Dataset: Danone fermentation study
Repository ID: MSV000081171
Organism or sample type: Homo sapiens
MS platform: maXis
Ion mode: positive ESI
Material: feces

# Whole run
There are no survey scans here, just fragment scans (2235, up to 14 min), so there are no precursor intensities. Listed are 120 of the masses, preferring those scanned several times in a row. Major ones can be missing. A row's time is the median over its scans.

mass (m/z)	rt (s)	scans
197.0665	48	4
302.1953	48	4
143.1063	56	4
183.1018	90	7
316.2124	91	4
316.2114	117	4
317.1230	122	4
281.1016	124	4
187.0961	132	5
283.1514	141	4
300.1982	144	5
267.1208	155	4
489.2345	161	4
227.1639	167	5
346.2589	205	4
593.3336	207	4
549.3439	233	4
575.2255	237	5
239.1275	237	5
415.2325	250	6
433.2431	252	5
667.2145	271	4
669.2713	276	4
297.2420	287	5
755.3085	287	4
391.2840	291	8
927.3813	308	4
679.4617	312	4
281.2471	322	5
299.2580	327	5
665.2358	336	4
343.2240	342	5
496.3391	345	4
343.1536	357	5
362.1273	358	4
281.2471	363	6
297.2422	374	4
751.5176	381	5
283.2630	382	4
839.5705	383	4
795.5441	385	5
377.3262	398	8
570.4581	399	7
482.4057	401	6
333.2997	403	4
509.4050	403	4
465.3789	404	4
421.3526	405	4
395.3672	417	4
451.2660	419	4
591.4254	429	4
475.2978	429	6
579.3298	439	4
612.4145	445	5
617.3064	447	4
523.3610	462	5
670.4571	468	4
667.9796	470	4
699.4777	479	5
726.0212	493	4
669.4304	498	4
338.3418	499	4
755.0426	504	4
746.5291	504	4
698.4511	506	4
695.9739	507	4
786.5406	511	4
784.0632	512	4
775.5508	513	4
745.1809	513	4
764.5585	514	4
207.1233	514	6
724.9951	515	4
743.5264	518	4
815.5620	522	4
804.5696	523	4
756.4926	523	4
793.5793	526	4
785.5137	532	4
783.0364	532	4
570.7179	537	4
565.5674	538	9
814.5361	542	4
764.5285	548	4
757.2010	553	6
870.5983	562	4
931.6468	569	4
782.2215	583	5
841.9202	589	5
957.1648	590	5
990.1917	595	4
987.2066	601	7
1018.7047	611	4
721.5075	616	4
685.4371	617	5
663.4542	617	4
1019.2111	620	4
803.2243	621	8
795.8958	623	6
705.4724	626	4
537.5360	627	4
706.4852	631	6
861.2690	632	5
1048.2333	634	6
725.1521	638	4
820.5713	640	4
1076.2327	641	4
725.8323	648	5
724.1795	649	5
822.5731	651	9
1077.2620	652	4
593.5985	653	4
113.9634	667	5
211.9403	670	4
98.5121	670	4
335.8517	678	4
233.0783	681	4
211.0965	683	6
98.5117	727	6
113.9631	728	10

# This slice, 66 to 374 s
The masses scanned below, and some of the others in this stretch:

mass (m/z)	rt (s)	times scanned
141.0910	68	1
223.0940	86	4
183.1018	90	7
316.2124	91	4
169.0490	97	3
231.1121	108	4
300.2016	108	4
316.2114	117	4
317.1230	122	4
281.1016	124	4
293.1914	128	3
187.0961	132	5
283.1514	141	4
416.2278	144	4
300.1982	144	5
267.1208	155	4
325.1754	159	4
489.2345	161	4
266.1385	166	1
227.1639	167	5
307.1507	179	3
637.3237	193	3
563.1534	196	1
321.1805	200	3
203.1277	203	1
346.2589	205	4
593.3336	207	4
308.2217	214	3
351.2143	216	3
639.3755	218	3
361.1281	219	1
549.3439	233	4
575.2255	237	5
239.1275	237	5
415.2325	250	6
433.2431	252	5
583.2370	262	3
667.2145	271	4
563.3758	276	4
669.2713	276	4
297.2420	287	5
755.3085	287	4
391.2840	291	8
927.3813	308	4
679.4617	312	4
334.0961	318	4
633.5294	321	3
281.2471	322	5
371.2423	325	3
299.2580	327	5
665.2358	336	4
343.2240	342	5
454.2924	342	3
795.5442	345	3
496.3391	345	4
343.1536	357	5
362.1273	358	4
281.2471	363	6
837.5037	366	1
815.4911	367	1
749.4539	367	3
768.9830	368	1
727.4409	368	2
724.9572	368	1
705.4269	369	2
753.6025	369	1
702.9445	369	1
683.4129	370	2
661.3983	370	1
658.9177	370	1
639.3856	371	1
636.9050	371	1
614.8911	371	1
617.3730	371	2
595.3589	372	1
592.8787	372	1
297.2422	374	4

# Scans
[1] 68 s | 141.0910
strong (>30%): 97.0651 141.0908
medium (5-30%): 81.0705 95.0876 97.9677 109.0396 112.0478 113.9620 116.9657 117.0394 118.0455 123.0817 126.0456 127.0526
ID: Composition C8H13O2+; not identified further.
Peak formulas, by exact mass:
  81.0705 C6H9+
  97.0651 C6H9O+
  141.0908 C8H13O2+ (precursor)

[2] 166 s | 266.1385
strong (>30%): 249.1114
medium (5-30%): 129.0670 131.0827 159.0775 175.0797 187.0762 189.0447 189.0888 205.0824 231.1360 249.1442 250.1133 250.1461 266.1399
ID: Composition C14H20NO4+; not identified further.
Peak formulas, by exact mass:
  249.1114 C14H17O4+
  266.1399 C14H20NO4+ (precursor)

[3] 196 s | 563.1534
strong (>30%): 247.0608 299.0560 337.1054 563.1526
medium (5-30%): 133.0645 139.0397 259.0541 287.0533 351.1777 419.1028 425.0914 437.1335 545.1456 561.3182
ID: Best formula C21H20F2N10O7 as [M+H]+; not identified further.
Peak formulas, by exact mass:
  133.0645 C9H9O+
  139.0397 C4H8FO4+
  351.1777 C16H19N10+
  425.0914 C18H11F2N8O3+
  545.1456 C21H19F2N10O6+
  563.1526 C21H21F2N10O7+ (precursor)

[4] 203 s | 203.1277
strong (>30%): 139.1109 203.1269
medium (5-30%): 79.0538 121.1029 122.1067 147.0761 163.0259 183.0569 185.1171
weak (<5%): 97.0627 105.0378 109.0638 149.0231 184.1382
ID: C10H19O4+; most likely C10H18O4 as [M+H]+. No structure assigned.
Peak formulas, by exact mass:
  79.0538 C6H7+
  109.0638 C7H9O+
  139.1109 C9H15O+
  185.1171 C10H17O3+
  203.1269 C10H19O4+ (precursor)

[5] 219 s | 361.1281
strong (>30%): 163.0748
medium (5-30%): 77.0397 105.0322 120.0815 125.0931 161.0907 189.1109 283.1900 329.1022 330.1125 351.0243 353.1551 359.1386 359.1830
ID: Composition C19H21O7+; not identified further.
Peak formulas, by exact mass:
  163.0748 C10H11O2+
  329.1022 C18H17O6+

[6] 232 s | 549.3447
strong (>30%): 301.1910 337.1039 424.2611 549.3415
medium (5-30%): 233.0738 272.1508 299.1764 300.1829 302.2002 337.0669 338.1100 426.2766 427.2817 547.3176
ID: C32H45N4O4+; most likely C32H44N4O4 as [M+H]+. No structure assigned. Class: Tetrapyrroles and derivatives. A better scan would help confirm this.
Peak formulas, by exact mass:
  300.1829 C18H24N2O2+•
  301.1910 C18H25N2O2+
  337.1039 C18H15N3O4+•
  424.2611 C27H36O4+•
  549.3415 C32H45N4O4+ (precursor)

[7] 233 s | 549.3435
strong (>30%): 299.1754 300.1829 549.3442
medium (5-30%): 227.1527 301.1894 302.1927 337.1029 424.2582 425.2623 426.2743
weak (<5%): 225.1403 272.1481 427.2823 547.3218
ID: C32H45N4O4+; most likely C32H44N4O4 as [M+H]+. No structure assigned. Class: Tetrapyrroles and derivatives. A better scan would help confirm this.
Peak formulas, by exact mass:
  299.1754 C18H23N2O2+
  300.1829 C18H24N2O2+•
  424.2582 C25H34N3O3+
  426.2743 C25H36N3O3+
  549.3442 C32H45N4O4+ (precursor)

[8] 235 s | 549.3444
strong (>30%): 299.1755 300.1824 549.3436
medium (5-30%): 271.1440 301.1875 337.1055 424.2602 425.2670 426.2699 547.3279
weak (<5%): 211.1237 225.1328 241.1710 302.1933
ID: C32H45N4O4+; most likely C32H44N4O4 as [M+H]+. No structure assigned. Class: Tetrapyrroles and derivatives. A better scan would help confirm this.
Peak formulas, by exact mass:
  271.1440 C16H19N2O2+
  299.1755 C18H23N2O2+
  300.1824 C18H24N2O2+•
  337.1055 C18H15N3O4+•
  424.2602 C27H36O4+•
  425.2670 C27H37O4+
  549.3436 C32H45N4O4+ (precursor)

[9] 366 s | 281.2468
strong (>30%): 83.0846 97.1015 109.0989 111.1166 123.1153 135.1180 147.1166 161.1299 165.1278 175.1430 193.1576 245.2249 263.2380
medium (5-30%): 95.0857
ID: Composition C18H33O2+; not identified further. A better scan would help confirm this.

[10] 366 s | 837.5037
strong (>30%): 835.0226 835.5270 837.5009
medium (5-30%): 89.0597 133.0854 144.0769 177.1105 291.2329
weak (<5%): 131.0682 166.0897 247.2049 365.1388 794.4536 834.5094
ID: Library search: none. No confident formula. Small ions: 144.0769 C5H10N3O2+, 133.0854 C6H13O3+, 89.0597 C4H9O2+. Often a marker: 133.0854 (polyethylene glycol unit), 89.0597 (polyethylene glycol unit); isomers are possible.

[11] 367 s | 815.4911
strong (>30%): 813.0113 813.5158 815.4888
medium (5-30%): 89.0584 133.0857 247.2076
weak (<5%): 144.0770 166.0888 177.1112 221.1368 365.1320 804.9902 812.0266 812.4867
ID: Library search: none. No confident formula. Small ions: 133.0857 C6H13O3+. Often a marker: 133.0857 (polyethylene glycol unit); isomers are possible.

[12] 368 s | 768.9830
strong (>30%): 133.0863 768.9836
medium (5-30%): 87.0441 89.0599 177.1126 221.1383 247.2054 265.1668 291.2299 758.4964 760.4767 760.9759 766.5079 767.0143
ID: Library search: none. No confident formula. Small ions: 89.0599 C4H9O2+, 87.0441 C4H7O2+. Often a marker: 89.0599 (polyethylene glycol unit); isomers are possible.

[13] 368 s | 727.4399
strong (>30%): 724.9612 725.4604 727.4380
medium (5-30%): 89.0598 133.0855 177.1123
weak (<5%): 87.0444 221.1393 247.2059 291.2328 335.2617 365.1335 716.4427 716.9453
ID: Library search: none. No confident formula. Small ions: 133.0855 C6H13O3+, 89.0598 C4H9O2+. Often a marker: 133.0855 (polyethylene glycol unit); isomers are possible.

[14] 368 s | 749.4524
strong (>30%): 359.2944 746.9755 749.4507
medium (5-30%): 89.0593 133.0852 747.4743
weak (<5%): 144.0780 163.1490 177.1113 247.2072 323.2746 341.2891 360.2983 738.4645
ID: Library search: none. No confident formula. Small ions: 133.0852 C6H13O3+, 89.0593 C4H9O2+. Often a marker: 89.0593 (polyethylene glycol unit); isomers are possible.

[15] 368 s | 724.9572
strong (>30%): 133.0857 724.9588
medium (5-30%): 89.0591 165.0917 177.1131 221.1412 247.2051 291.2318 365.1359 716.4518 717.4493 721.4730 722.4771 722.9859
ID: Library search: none. No confident formula. Small ions: 133.0857 C6H13O3+, 89.0591 C4H9O2+. Often a marker: 133.0857 (polyethylene glycol unit), 89.0591 (polyethylene glycol unit); isomers are possible.

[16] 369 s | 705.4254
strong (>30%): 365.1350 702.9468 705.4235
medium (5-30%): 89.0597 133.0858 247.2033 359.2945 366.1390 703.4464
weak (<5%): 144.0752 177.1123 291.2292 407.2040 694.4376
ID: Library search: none. No confident formula. Small ions: 133.0858 C6H13O3+, 89.0597 C4H9O2+. Often a marker: 133.0858 (polyethylene glycol unit), 89.0597 (polyethylene glycol unit); isomers are possible.

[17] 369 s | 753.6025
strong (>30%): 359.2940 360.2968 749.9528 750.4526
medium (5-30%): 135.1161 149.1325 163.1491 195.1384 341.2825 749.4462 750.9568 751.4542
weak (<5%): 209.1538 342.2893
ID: Composition C48H81O6+; not identified further. Some main peaks are unassigned, so the spectrum may be mixed.

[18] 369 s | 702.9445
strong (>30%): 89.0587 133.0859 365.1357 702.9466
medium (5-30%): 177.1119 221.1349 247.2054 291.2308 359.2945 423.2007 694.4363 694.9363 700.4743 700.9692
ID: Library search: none. No confident formula. Small ions: 133.0859 C6H13O3+. Often a marker: 133.0859 (polyethylene glycol unit); isomers are possible.

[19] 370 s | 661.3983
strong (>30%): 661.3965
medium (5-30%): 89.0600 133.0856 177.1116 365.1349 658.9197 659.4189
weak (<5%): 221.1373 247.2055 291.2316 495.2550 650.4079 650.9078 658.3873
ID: Tentative composition C30H61O15+.

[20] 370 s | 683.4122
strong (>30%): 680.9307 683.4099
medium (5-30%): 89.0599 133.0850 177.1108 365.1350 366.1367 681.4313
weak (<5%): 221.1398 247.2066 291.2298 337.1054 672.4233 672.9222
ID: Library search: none. No confident formula. Small ions: 89.0599 C4H9O2+. Often a marker: 89.0599 (polyethylene glycol unit); isomers are possible.

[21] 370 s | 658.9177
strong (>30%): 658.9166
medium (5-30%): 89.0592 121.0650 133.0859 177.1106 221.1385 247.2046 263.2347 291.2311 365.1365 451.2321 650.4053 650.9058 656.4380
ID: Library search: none. No confident formula. Small ions: 133.0859 C6H13O3+, 121.0650 C8H9O+, 89.0592 C4H9O2+. Often a marker: 133.0859 (polyethylene glycol unit), 89.0592 (polyethylene glycol unit); isomers are possible.

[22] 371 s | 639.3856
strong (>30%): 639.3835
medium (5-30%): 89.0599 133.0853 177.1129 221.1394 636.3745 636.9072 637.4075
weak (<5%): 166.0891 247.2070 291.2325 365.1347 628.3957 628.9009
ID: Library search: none. No confident formula. Small ions: 133.0853 C6H13O3+, 89.0599 C4H9O2+. Often a marker: 133.0853 (polyethylene glycol unit), 89.0599 (polyethylene glycol unit); isomers are possible.

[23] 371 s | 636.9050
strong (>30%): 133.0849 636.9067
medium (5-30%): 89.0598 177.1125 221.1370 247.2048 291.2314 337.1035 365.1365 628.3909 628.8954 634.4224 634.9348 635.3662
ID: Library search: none. No confident formula. Small ions: 89.0598 C4H9O2+. Often a marker: 89.0598 (polyethylene glycol unit); isomers are possible.

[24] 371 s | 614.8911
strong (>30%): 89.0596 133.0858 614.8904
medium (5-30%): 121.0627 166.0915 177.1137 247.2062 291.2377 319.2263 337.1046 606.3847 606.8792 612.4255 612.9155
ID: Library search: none. No confident formula. Small ions: 133.0858 C6H13O3+, 89.0596 C4H9O2+. Often a marker: 133.0858 (polyethylene glycol unit), 89.0596 (polyethylene glycol unit); isomers are possible.

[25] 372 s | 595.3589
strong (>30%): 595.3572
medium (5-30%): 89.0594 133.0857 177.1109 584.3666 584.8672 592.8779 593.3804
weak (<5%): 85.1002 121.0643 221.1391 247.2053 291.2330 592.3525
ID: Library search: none. No confident formula. Small ions: 133.0857 C6H13O3+, 121.0643 C8H9O+, 89.0594 C4H9O2+. Often a marker: 133.0857 (polyethylene glycol unit), 89.0594 (polyethylene glycol unit); isomers are possible.

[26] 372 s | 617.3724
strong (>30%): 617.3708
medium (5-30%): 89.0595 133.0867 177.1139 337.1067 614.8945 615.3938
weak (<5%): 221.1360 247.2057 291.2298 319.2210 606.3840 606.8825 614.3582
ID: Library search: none. No confident formula. Small ions: 89.0595 C4H9O2+. Often a marker: 89.0595 (polyethylene glycol unit); isomers are possible.

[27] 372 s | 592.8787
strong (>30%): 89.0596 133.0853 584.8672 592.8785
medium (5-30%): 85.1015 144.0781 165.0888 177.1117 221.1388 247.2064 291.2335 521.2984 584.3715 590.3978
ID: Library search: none. No confident formula. Small ions: 133.0853 C6H13O3+, 89.0596 C4H9O2+, 85.1015 C6H13+. Often a marker: 133.0853 (polyethylene glycol unit), 89.0596 (polyethylene glycol unit); isomers are possible.

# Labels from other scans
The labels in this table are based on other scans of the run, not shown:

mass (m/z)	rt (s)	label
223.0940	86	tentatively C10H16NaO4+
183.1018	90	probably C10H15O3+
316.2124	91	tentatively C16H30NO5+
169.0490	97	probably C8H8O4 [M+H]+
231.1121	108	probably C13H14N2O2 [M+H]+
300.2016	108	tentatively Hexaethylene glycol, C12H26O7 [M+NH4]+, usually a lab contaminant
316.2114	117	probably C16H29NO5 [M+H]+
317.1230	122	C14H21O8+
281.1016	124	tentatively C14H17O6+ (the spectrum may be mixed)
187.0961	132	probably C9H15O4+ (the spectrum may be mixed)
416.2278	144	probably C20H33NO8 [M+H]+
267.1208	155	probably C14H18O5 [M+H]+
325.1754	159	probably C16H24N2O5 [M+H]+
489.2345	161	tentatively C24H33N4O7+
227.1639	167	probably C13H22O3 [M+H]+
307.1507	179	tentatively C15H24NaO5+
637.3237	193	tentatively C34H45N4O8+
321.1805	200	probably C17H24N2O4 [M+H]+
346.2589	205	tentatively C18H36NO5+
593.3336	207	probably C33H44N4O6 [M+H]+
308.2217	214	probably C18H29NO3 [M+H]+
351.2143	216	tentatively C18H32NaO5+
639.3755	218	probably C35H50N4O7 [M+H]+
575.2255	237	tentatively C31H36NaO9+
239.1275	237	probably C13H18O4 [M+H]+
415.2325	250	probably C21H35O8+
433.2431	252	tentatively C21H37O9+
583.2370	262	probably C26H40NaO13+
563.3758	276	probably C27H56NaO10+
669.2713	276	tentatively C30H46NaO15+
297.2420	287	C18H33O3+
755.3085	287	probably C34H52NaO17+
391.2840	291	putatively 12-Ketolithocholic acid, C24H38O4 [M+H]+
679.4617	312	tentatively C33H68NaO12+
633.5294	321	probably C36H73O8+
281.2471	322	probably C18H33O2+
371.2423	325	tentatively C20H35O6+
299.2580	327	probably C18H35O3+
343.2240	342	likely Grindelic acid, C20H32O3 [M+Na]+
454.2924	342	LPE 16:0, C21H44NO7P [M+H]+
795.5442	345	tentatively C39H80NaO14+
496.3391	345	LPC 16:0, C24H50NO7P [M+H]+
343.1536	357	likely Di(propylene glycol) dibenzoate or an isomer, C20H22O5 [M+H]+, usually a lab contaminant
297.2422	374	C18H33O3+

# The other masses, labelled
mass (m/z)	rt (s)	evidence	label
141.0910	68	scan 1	C8H13O2+
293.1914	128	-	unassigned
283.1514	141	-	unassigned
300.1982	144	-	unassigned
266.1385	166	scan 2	C14H20NO4+
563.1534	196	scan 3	probably C21H20F2N10O7 [M+H]+
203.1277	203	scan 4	probably C10H18O4 [M+H]+
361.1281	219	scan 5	C19H21O7+
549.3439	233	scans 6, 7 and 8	probably C32H44N4O4 [M+H]+
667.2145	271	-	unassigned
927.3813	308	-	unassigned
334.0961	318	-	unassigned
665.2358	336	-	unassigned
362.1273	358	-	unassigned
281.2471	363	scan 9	probably C18H33O2+
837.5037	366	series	probably an ethoxylated polymer, one of a series 44.026 Da apart in neutral mass
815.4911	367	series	probably an ethoxylated polymer, one of a series 44.026 Da apart in neutral mass
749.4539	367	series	probably an ethoxylated polymer, one of a series 44.026 Da apart in neutral mass
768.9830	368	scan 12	unassigned
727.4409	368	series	probably an ethoxylated polymer, one of a series 44.026 Da apart in neutral mass
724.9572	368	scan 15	unassigned
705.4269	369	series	probably an ethoxylated polymer, one of a series 44.026 Da apart in neutral mass
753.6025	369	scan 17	probably C48H81O6+ (the spectrum may be mixed)
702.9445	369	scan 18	unassigned
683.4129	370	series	probably an ethoxylated polymer, one of a series 44.026 Da apart in neutral mass
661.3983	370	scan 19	tentatively C30H61O15+, in a PEG-type series, so probably a contaminant
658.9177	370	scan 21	unassigned
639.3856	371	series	probably an ethoxylated polymer, one of a series 44.026 Da apart in neutral mass
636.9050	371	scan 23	unassigned
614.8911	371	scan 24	unassigned
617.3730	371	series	probably an ethoxylated polymer, one of a series 44.026 Da apart in neutral mass
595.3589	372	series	probably an ethoxylated polymer, one of a series 44.026 Da apart in neutral mass
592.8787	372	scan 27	unassigned